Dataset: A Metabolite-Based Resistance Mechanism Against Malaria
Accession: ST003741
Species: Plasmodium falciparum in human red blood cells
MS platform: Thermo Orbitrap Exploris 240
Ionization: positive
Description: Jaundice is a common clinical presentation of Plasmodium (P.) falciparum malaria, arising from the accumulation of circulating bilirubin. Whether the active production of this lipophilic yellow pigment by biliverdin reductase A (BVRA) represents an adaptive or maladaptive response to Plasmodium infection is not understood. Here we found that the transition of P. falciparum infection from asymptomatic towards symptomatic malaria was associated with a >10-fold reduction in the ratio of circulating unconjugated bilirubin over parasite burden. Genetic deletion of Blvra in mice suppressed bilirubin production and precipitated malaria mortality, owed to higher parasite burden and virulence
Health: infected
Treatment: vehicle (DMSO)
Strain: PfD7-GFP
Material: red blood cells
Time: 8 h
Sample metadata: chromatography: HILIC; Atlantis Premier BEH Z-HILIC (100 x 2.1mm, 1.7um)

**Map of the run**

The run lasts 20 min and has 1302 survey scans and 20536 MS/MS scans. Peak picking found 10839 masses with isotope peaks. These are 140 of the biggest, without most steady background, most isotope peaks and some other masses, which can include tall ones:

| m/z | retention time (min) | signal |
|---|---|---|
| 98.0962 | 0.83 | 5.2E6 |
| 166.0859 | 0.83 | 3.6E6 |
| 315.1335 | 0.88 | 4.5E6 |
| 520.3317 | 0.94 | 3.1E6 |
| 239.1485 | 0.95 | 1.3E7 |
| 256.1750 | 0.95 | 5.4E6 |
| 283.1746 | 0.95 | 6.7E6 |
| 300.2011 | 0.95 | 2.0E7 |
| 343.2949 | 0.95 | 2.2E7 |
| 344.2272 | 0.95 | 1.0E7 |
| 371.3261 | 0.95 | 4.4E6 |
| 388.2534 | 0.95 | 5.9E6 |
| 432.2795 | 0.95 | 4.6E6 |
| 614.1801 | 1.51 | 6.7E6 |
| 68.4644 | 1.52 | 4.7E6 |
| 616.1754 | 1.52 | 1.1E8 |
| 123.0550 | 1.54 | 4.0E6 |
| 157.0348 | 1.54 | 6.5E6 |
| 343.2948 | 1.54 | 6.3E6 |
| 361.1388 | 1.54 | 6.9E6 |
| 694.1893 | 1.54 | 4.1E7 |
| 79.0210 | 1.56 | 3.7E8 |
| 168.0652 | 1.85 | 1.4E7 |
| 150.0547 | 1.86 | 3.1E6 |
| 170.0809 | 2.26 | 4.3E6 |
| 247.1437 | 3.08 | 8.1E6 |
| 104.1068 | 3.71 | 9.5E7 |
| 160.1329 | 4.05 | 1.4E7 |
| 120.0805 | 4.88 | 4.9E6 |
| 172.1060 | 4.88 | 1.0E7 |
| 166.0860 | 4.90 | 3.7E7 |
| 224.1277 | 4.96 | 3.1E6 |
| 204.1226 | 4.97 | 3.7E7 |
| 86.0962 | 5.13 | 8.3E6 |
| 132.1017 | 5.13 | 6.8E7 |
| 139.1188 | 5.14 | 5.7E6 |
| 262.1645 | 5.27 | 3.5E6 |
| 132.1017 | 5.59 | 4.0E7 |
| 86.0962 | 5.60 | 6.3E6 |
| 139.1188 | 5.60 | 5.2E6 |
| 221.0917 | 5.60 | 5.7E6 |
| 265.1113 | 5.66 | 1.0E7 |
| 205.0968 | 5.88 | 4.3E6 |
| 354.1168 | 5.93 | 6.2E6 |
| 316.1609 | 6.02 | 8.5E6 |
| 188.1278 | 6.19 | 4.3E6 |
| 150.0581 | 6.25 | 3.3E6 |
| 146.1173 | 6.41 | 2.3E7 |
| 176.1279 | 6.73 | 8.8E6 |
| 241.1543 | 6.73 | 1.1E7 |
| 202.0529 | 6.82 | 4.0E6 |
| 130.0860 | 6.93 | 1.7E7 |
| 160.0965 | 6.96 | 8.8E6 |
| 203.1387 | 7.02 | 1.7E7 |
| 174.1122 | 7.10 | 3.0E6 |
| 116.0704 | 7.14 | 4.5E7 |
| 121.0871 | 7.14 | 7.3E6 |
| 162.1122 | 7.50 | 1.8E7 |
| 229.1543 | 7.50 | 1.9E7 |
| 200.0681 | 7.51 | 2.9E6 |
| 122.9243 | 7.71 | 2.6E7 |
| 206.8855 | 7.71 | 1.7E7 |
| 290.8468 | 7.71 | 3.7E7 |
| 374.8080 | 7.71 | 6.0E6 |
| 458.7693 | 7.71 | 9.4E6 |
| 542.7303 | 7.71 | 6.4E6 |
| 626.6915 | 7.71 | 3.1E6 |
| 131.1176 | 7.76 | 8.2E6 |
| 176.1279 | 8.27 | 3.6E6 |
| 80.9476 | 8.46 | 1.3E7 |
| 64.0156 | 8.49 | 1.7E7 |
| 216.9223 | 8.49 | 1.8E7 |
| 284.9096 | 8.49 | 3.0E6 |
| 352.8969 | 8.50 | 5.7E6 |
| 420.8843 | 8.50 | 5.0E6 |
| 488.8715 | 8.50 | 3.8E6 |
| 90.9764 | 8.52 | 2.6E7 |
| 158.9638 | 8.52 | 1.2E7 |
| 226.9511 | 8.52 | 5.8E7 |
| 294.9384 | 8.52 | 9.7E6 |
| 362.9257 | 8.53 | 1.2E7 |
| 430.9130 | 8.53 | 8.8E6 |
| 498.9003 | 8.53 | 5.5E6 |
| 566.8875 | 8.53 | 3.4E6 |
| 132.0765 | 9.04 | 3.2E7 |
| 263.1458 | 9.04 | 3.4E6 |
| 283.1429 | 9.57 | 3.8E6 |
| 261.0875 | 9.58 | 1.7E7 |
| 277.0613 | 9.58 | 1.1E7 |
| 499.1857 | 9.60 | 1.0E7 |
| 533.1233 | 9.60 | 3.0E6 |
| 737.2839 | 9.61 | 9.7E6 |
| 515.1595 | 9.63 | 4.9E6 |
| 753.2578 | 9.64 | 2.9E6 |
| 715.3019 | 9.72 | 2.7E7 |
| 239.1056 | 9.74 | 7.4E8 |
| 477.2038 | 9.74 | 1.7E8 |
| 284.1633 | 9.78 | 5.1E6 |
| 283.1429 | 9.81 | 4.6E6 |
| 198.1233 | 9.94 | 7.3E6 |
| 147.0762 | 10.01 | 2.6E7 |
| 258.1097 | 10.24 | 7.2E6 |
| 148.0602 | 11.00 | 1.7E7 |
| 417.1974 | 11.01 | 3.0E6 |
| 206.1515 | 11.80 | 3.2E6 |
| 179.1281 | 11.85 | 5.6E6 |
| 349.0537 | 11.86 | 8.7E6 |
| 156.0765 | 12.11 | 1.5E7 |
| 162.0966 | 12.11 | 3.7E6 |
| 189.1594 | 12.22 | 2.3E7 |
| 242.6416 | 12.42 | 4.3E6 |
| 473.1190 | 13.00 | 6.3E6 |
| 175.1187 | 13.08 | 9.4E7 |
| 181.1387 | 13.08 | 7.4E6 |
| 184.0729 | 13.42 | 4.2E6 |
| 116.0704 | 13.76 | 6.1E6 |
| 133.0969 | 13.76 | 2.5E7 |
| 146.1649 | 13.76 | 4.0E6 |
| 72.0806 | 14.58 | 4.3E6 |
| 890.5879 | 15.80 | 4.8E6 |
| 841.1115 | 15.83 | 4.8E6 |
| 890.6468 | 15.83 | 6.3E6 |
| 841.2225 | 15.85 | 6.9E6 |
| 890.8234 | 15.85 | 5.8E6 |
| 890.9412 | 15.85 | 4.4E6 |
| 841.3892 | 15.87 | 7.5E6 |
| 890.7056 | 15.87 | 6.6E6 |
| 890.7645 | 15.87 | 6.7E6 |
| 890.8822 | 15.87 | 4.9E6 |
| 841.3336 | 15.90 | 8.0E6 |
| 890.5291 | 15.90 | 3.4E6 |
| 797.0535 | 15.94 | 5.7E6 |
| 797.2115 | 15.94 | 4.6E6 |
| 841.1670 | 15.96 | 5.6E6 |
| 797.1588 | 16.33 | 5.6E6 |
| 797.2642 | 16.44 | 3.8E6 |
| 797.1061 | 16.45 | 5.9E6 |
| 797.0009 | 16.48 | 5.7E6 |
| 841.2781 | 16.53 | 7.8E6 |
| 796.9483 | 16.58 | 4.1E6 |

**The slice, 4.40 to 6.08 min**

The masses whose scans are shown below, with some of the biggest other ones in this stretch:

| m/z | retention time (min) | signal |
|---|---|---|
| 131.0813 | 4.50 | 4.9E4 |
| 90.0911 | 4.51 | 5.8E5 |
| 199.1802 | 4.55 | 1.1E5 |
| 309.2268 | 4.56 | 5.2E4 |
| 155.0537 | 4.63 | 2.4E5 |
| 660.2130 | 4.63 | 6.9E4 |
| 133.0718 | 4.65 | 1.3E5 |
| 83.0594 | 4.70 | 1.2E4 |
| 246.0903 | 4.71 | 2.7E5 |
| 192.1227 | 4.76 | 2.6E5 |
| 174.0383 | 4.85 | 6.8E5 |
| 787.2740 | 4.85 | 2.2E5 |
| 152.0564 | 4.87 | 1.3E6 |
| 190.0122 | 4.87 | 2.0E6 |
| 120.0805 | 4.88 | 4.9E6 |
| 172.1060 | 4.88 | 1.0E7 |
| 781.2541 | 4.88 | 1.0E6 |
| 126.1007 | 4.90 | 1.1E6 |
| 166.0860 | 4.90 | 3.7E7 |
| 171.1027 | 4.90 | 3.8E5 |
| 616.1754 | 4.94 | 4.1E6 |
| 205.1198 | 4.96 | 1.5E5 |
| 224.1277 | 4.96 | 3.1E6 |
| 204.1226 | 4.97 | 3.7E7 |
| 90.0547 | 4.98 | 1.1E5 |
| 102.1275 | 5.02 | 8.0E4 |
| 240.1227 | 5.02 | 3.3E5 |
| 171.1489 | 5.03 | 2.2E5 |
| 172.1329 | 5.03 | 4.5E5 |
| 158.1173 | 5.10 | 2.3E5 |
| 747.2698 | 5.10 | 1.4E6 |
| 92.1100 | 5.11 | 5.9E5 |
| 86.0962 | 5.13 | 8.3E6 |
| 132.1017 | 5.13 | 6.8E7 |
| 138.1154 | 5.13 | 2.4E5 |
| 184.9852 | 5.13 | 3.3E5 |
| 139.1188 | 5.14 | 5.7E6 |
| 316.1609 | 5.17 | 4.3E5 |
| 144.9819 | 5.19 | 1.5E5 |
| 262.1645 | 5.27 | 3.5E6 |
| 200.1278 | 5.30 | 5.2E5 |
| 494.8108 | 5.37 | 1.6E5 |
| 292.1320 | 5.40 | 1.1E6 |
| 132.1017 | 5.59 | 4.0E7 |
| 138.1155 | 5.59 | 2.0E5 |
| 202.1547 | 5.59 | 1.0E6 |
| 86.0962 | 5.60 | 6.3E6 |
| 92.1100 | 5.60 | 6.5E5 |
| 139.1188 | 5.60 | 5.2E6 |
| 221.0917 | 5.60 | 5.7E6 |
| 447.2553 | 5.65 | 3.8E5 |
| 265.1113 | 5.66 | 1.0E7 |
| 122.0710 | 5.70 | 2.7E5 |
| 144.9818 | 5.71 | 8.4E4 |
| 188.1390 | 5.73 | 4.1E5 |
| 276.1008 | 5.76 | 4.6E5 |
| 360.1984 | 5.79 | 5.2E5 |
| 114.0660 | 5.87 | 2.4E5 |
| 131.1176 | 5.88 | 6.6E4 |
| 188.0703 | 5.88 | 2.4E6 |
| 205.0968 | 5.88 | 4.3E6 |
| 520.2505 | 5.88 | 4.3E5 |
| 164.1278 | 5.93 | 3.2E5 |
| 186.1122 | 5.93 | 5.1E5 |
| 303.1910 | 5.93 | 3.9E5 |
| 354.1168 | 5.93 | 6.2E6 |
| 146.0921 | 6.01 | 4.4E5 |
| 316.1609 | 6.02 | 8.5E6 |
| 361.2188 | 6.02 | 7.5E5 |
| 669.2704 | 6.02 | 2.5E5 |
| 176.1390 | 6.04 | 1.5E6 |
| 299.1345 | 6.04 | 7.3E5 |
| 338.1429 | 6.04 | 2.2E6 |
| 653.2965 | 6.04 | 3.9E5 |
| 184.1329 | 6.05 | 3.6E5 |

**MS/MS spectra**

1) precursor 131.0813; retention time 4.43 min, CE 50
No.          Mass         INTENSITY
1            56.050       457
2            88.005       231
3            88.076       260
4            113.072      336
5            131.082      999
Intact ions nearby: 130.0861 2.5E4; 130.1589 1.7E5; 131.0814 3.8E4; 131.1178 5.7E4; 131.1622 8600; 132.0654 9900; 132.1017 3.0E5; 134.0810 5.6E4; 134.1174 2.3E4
Likely formula C5H10N2O2 ([M+H]+, ion C5H11N2O2+). (p = 0.78) The spectrum may be mixed.
Annotated peaks:
  56.050: C3H6N+ (C2H5NO2 lost)
  88.076: C4H10NO+ (HNCO lost)
  113.072: C5H9N2O+ (H2O lost)
  131.082: precursor
Possible structures for C5H10N2O2 [M+H]+ (probability):
  1-(2-hydroxyethyl)imidazolidin-2-one, O=C1NCCN1CCO (0.37)
  5-hydroxy-1,4-dimethylimidazolidin-2-one, CC1NC(=O)N(C)C1O (0.05)
  something else (0.58)

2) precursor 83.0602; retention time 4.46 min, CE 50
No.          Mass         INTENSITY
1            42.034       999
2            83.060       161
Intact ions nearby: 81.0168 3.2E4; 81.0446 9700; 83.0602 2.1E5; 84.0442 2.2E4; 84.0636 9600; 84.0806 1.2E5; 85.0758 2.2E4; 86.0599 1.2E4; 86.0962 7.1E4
Ion formula C4H7N2+; adduct and structure open. A better scan would help confirm this. (p = 0.98).
Annotated peaks:
  42.034: C2H4N+ (C2H3N lost)
  83.060: precursor

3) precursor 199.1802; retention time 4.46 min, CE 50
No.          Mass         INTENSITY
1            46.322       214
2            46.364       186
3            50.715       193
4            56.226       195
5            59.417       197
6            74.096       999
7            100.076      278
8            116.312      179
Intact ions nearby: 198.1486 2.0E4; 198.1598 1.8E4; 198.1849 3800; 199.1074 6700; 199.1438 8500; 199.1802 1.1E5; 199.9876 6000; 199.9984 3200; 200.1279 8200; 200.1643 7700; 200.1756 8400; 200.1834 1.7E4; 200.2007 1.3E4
Likely formula C11H22N2O ([M+H]+, ion C11H23N2O+). (p = 0.89). Likely class: Organic carbonic acids and derivatives.
Annotated peaks:
  74.096: C4H12N+
  100.076: C5H10NO+ (C6H13N lost)
Possible structures for C11H22N2O [M+H]+ (probability):
  3-cyclohexyl-1,1-diethylurea, CCN(CC)C(=O)NC1CCCCC1 (0.22)
  something else (0.78)

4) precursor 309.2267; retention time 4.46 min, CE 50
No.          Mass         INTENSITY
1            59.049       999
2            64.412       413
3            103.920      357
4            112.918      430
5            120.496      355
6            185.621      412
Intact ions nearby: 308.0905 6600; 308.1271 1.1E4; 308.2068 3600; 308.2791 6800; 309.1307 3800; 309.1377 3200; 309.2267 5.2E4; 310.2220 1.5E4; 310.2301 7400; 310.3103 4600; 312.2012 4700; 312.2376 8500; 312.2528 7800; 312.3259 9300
Best ion formula, uncertain: C15H33O6+. Some main peaks are unassigned, so the spectrum may be mixed.

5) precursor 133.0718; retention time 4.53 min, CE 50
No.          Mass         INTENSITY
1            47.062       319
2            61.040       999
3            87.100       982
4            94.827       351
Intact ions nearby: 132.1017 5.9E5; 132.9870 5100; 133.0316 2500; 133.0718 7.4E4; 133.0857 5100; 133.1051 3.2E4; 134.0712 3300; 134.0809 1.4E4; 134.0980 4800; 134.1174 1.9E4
Best ion formula, uncertain: C3H9N4O2+. A better scan would help confirm this. Some main peaks are unassigned, so the spectrum may be mixed.

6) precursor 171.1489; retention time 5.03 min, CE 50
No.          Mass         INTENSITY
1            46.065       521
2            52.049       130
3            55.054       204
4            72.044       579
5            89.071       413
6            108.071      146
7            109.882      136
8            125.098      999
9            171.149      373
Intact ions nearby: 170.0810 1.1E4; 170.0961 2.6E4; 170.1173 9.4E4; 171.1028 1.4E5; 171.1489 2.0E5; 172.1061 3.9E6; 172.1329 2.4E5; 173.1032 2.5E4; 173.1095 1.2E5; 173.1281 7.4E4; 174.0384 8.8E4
Likely formula C9H18N2O ([M+H]+, ion C9H19N2O+). (p = 0.98). Likely class: Organic carbonic acids and derivatives.
Annotated peaks:
  46.065: C2H8N+
  55.054: C4H7+
  72.044: C3H6NO+ (C6H13N lost)
  89.071: C3H9N2O+ (C6H10 lost)
  171.149: precursor
Possible structures for C9H18N2O [M+H]+ (probability):
  3-Cyclohexyl-1,1-dimethylurea, CN(C)C(=O)NC1CCCCC1 (0.34)
  something else (0.66)

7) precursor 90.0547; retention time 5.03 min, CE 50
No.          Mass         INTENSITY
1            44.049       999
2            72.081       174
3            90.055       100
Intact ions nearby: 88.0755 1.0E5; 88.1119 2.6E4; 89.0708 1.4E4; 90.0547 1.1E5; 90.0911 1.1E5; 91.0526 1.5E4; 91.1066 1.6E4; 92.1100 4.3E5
Tentatively Alanine, CC(N)C(=O)O (C3H7NO2, [M+H]+). (p = 0.51).
Annotated peaks:
  44.049: C2H6N+ (CH2O2 lost)
  90.055: precursor
Possible structures for C3H7NO2 [M+H]+ (probability):
  Alanine, CC(N)C(=O)O (0.51)
  Sarcosine, CNCC(=O)O (0.13)
  something else (0.36)

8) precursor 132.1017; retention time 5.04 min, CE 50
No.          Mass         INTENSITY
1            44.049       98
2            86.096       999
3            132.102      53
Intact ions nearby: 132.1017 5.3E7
Likely Leucine, CC(C)CC(N)C(=O)O or a close isomer (C6H13NO2, [M+H]+). (p = 0.82).
Annotated peaks:
  44.049: C2H6N+ (C4H8O2 lost)
  86.096: C5H12N+ (CH2O2 lost)
  132.102: precursor

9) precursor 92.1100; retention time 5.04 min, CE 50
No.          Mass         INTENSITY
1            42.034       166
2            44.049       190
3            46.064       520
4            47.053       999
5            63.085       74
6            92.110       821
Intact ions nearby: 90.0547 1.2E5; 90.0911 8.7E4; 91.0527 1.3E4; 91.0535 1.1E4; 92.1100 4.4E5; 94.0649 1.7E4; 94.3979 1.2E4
Losses from the precursor: C2H7N to 47.053.

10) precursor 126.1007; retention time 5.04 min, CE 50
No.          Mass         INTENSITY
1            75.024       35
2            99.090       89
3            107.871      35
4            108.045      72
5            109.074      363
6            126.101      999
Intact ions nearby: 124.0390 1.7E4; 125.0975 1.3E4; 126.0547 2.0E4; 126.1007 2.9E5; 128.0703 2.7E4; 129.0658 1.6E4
Losses from the precursor: NH3 to 109.074, HCN to 99.090.

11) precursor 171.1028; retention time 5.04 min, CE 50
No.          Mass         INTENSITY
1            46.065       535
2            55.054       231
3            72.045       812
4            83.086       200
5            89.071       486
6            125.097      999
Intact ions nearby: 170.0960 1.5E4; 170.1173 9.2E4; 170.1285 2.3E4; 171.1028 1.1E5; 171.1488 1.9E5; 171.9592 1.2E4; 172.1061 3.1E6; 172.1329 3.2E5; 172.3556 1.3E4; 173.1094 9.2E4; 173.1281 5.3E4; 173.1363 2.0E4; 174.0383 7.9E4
Losses from the precursor: CH2O2 to 125.097. Fragments with one fitting formula: 55.054 C4H7+, 46.065 C2H8N+. The spectrum may be mixed.

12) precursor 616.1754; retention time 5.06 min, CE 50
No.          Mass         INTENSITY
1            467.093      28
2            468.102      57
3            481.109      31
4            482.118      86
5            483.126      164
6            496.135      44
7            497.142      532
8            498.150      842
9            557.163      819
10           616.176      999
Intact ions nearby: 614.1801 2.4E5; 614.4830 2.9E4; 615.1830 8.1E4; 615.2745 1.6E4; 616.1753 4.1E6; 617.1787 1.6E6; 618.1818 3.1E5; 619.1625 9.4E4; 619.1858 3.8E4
Ranked ion formulas (unconfirmed): C24H36NNaO14P+, score 0.26.

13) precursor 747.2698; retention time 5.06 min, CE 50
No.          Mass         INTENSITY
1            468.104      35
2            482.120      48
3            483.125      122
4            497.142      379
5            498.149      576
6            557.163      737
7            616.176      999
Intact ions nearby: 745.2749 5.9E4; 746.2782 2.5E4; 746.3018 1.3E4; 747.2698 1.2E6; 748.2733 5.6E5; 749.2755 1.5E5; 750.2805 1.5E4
Unknown.

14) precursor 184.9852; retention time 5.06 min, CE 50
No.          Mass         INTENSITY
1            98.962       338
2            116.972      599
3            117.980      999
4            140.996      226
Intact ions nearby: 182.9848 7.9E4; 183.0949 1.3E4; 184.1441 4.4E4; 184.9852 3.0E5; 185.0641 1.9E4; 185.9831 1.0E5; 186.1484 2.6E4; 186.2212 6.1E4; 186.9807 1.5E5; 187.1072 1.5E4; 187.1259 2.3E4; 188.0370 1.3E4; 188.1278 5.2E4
Likely inorganic or metal-containing ion. (p = 0.65)

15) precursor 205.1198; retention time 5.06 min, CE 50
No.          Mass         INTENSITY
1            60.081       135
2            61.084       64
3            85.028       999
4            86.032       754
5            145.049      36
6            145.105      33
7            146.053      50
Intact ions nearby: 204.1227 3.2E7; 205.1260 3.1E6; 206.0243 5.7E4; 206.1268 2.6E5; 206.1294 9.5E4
Fragments with one fitting formula: 85.028 C4H5O2+, 60.081 C3H10N+. The spectrum may be mixed.

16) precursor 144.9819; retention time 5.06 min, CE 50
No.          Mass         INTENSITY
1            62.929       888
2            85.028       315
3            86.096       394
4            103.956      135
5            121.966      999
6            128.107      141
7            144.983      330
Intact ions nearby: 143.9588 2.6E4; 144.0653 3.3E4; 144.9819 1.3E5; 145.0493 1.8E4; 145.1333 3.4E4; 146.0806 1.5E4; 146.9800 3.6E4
Likely inorganic or metal-containing ion. (p = 0.80)

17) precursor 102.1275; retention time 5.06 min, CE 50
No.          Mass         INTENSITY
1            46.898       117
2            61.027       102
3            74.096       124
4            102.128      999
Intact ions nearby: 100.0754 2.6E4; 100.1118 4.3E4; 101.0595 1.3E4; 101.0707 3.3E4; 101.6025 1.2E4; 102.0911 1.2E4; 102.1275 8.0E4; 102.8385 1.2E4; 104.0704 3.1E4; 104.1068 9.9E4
Tentatively Triethylamine, CCN(CC)CC (C6H15N, [M+H]+).

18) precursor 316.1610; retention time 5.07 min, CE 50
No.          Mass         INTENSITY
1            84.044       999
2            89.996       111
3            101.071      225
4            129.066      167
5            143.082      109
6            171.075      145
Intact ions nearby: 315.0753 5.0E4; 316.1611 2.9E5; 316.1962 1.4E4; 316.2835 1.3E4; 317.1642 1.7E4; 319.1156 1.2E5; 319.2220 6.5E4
Likely N2-Acetyl-glutaminyl-glutamamide, CC(=O)NC(CCC(N)=O)C(=O)NC(CCC(N)=O)C(N)=O or a close isomer (C12H21N5O5, [M+H]+). (p = 0.76).
Annotated peaks:
  84.044: C4H6NO+
  101.071: C4H9N2O+
  129.066: C5H9N2O2+
  143.082: C6H11N2O2+
  171.075: C5H9N5O2+•

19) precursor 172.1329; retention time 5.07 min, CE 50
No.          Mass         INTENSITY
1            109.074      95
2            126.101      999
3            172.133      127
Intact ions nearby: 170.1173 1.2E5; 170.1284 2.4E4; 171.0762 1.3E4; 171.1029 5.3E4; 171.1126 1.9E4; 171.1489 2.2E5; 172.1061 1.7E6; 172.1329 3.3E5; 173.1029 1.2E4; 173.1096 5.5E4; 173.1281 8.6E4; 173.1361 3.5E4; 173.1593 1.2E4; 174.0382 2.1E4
Ion formula C9H18NO2+; adduct and structure open. A better scan would help confirm this. Some main peaks are unassigned, so the spectrum may be mixed. The spectrum may be mixed.

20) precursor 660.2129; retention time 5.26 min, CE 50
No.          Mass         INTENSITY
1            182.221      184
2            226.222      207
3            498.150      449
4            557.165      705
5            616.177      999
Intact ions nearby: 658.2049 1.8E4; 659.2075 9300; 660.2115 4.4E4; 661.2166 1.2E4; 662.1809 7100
Formula C28H28F3N9O7 ([M+H]+), rings plus double bonds: 18. No structure assigned.
Annotated peaks:
  616.177: C27H25F3N7O7+ (CH4N2 lost)

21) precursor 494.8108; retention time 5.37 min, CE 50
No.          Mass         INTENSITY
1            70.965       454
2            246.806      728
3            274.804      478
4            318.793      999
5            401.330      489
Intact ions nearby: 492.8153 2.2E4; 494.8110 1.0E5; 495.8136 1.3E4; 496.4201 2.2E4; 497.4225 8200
Likely inorganic or metal-containing ion. (p = 0.65)

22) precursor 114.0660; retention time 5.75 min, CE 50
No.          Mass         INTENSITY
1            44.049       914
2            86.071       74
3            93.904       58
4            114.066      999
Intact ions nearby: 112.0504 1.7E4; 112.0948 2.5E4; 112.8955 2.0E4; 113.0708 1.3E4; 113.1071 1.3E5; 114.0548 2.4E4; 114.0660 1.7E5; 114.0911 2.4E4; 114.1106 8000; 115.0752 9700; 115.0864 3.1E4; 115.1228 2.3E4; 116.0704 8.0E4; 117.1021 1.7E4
Likely formula C4H7N3O ([M+H]+, ion C4H8N3O+). (p = 0.84).
Annotated peaks:
  44.049: C2H6N+ (C2H2N2O lost)
  86.071: C3H8N3+ (CO lost)
  114.066: precursor
Possible structures for C4H7N3O [M+H]+ (probability):
  Creatinine, CN1CC(=O)NC1=N (0.36)
  something else (0.64)

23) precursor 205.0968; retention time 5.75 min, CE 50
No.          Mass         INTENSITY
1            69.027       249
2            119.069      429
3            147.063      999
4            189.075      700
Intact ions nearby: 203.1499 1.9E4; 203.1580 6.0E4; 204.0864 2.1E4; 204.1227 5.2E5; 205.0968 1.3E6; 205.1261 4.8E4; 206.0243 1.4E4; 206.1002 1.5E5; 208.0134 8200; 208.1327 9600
Likely siloxane background ion. (p = 0.95)

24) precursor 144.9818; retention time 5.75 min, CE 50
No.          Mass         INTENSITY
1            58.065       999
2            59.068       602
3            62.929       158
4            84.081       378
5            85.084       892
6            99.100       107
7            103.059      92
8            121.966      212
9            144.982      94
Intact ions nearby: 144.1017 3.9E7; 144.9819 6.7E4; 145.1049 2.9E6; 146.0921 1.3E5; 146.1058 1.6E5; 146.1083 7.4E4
Likely inorganic or metal-containing ion. A better scan would help confirm this. (p = 0.78) The spectrum may be mixed.

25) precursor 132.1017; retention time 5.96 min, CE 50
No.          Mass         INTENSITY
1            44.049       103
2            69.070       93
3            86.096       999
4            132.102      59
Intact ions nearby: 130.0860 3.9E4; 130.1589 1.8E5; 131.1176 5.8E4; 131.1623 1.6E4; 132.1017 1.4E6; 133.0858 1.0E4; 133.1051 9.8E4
Likely Leucine, CC(C)CC(N)C(=O)O or a close isomer (C6H13NO2, [M+H]+). (p = 0.82). Likely class: Carboxylic acids and derivatives.
Annotated peaks:
  44.049: C2H6N+ (C4H8O2 lost)
  69.070: C5H9+ (CH5NO2 lost)
  86.096: C5H12N+ (CH2O2 lost)
  132.102: precursor

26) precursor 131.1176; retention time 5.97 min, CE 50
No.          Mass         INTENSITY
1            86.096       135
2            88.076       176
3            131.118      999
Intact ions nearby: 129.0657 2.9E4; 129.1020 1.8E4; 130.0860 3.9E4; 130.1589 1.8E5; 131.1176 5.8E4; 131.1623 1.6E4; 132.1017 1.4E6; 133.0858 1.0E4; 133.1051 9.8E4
Likely formula C6H14N2O ([M+H]+, ion C6H15N2O+). A better scan would help confirm this. (p = 0.84).
Annotated peaks:
  86.096: C5H12N+ (CH3NO lost)
  88.076: C4H10NO+ (C2H5N lost)
  131.118: precursor
Possible structures for C6H14N2O [M+H]+ (probability):
  isoleucinamide, CCC(C)C(N)C(N)=O (0.14)
  CC(C)CC(N)C(N)=O (0.04)
  2-(ethylamino)butanamide, CCNC(CC)C(N)=O (0.03)
  something else (0.79)

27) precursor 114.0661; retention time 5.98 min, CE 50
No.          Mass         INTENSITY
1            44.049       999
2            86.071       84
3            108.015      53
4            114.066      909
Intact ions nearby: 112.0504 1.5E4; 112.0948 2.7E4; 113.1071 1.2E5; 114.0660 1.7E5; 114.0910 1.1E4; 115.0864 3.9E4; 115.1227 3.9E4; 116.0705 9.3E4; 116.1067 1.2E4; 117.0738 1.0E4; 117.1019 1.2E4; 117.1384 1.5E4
Likely formula C4H7N3O ([M+H]+, ion C4H8N3O+). (p = 0.85).
Annotated peaks:
  44.049: C2H6N+ (C2H2N2O lost)
  86.071: C3H8N3+ (CO lost)
  114.066: precursor
Possible structures for C4H7N3O [M+H]+ (probability):
  Creatinine, CN1CC(=O)NC1=N (0.36)
  something else (0.64)

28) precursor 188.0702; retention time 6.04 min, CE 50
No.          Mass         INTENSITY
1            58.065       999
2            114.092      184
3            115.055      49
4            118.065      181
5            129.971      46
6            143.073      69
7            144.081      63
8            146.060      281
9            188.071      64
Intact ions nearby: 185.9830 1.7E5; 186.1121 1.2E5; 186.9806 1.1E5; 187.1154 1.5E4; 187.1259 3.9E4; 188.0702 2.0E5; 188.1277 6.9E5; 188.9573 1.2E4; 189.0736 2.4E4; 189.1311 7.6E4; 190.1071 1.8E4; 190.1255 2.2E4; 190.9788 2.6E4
Ion formula C11H10NO2+; adduct and structure open. The spectrum may be mixed.

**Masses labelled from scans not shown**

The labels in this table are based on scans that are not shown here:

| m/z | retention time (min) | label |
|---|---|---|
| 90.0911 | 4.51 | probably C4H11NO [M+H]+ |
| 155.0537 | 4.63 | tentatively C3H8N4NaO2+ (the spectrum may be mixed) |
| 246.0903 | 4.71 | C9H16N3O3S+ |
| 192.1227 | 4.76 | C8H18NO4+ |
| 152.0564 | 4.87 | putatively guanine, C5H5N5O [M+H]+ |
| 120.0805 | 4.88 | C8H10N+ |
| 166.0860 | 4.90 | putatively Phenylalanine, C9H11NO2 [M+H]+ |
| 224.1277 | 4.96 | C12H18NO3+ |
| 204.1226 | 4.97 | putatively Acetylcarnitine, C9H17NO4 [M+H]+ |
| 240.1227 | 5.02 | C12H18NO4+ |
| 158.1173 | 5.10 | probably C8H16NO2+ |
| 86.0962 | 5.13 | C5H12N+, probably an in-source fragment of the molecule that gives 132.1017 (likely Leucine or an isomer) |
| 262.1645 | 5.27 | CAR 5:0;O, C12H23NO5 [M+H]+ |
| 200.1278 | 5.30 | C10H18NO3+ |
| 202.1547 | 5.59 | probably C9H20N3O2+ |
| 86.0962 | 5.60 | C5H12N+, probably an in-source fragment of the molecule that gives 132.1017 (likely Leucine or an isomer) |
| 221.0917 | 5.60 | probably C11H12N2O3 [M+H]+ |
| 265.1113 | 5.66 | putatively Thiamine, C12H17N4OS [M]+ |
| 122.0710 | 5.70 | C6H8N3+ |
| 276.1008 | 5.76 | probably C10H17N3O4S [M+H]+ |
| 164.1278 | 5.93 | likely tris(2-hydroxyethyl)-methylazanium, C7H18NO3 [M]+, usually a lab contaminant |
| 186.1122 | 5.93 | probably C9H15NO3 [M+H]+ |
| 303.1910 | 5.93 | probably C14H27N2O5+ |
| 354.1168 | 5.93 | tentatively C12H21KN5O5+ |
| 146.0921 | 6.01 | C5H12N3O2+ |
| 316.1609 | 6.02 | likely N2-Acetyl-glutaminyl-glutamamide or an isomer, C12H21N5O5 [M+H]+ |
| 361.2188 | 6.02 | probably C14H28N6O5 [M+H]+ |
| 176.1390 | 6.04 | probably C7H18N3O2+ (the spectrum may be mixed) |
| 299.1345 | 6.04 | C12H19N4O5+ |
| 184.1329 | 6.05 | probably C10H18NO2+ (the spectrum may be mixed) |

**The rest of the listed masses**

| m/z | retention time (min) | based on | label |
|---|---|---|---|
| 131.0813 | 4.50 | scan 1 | probably C5H10N2O2 [M+H]+ (the spectrum may be mixed) |
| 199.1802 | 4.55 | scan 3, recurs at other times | probably C11H22N2O [M+H]+ (perhaps background, or a peak's tail) |
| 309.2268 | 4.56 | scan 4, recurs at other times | tentatively C15H33O6+ (the spectrum may be mixed) (perhaps background, or a peak's tail) |
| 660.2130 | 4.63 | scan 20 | probably C28H28F3N9O7 [M+H]+ |
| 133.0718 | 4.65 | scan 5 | tentatively C3H9N4O2+ (the spectrum may be mixed) |
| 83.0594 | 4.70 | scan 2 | probably C4H7N2+ |
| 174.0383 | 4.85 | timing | probably [M+Na]+ of the molecule that gives 152.0564 (putatively guanine) |
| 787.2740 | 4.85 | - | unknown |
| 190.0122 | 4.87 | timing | probably [M+K]+ of the molecule that gives 152.0564 (putatively guanine) |
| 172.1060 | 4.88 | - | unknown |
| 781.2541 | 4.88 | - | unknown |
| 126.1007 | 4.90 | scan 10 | unknown |
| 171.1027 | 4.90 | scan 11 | unknown |
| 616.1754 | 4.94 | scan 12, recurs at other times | unknown (perhaps background, or a peak's tail) |
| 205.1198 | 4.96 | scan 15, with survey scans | probably an isotope peak of 204.1226 |
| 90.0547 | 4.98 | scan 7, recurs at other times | tentatively Alanine, C3H7NO2 [M+H]+ (perhaps background, or a peak's tail) |
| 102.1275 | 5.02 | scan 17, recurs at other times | tentatively Triethylamine, C6H15N [M+H]+, usually a lab contaminant (perhaps background, or a peak's tail) |
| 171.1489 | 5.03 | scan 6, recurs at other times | probably C9H18N2O [M+H]+ (perhaps background, or a peak's tail) |
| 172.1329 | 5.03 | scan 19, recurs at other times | probably C9H18NO2+ (the spectrum may be mixed) (perhaps background, or a peak's tail) |
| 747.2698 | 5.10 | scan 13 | unknown |
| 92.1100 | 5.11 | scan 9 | unknown |
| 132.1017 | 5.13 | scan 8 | likely Leucine or an isomer, C6H13NO2 [M+H]+ |
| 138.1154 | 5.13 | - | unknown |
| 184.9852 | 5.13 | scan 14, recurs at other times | probably an inorganic or metal-containing ion (perhaps background, or a peak's tail) |
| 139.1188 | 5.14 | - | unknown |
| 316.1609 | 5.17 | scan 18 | likely N2-Acetyl-glutaminyl-glutamamide or an isomer, C12H21N5O5 [M+H]+ |
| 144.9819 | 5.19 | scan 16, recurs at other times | probably an inorganic or metal-containing ion (perhaps background, or a peak's tail) |
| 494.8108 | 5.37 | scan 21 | probably an inorganic or metal-containing ion |
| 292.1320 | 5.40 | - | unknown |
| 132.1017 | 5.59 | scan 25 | likely Leucine or an isomer, C6H13NO2 [M+H]+ |
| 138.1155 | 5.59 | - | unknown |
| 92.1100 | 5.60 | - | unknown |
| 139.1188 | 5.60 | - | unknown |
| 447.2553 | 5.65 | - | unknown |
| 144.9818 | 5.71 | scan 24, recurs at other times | probably an inorganic or metal-containing ion (perhaps background, or a peak's tail) |
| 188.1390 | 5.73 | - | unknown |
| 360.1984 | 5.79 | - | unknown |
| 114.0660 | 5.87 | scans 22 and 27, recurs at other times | probably C4H7N3O [M+H]+ (perhaps background, or a peak's tail) |
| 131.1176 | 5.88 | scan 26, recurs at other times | probably C6H14N2O [M+H]+ (perhaps background, or a peak's tail) |
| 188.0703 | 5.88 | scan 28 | probably C11H10NO2+ (the spectrum may be mixed) |
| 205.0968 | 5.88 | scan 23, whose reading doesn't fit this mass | unknown |
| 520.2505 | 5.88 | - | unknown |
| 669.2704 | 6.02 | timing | probably [2M+K]+ of the molecule that gives 316.1609 (likely N2-Acetyl-glutaminyl-glutamamide or an isomer) |
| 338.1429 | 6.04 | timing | probably [M+Na]+ of the molecule that gives 316.1609 (likely N2-Acetyl-glutaminyl-glutamamide or an isomer) |
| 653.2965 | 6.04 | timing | probably [2M+Na]+ of the molecule that gives 316.1609 (likely N2-Acetyl-glutaminyl-glutamamide or an isomer) |

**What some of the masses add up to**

- At 4.87 min, 3 masses probably come from one molecule, putatively guanine (C5H5N5O): 152.0564 [M+H]+, 174.0383 [M+Na]+ and 190.0122 [M+K]+.
- At 5.13 min, 2 masses probably come from one molecule, likely Leucine or an isomer (C6H13NO2): 132.1017 [M+H]+ and 86.0962 fragment.
- At 5.59 min, 2 masses probably come from one molecule, likely Leucine or an isomer (C6H13NO2): 132.1017 [M+H]+ and 86.0962 fragment.
- At 6.02 min, 4 masses probably come from one molecule, likely N2-Acetyl-glutaminyl-glutamamide or an isomer (C12H21N5O5): 316.1609 [M+H]+, 338.1429 [M+Na]+, 653.2965 [2M+Na]+ and 669.2704 [2M+K]+.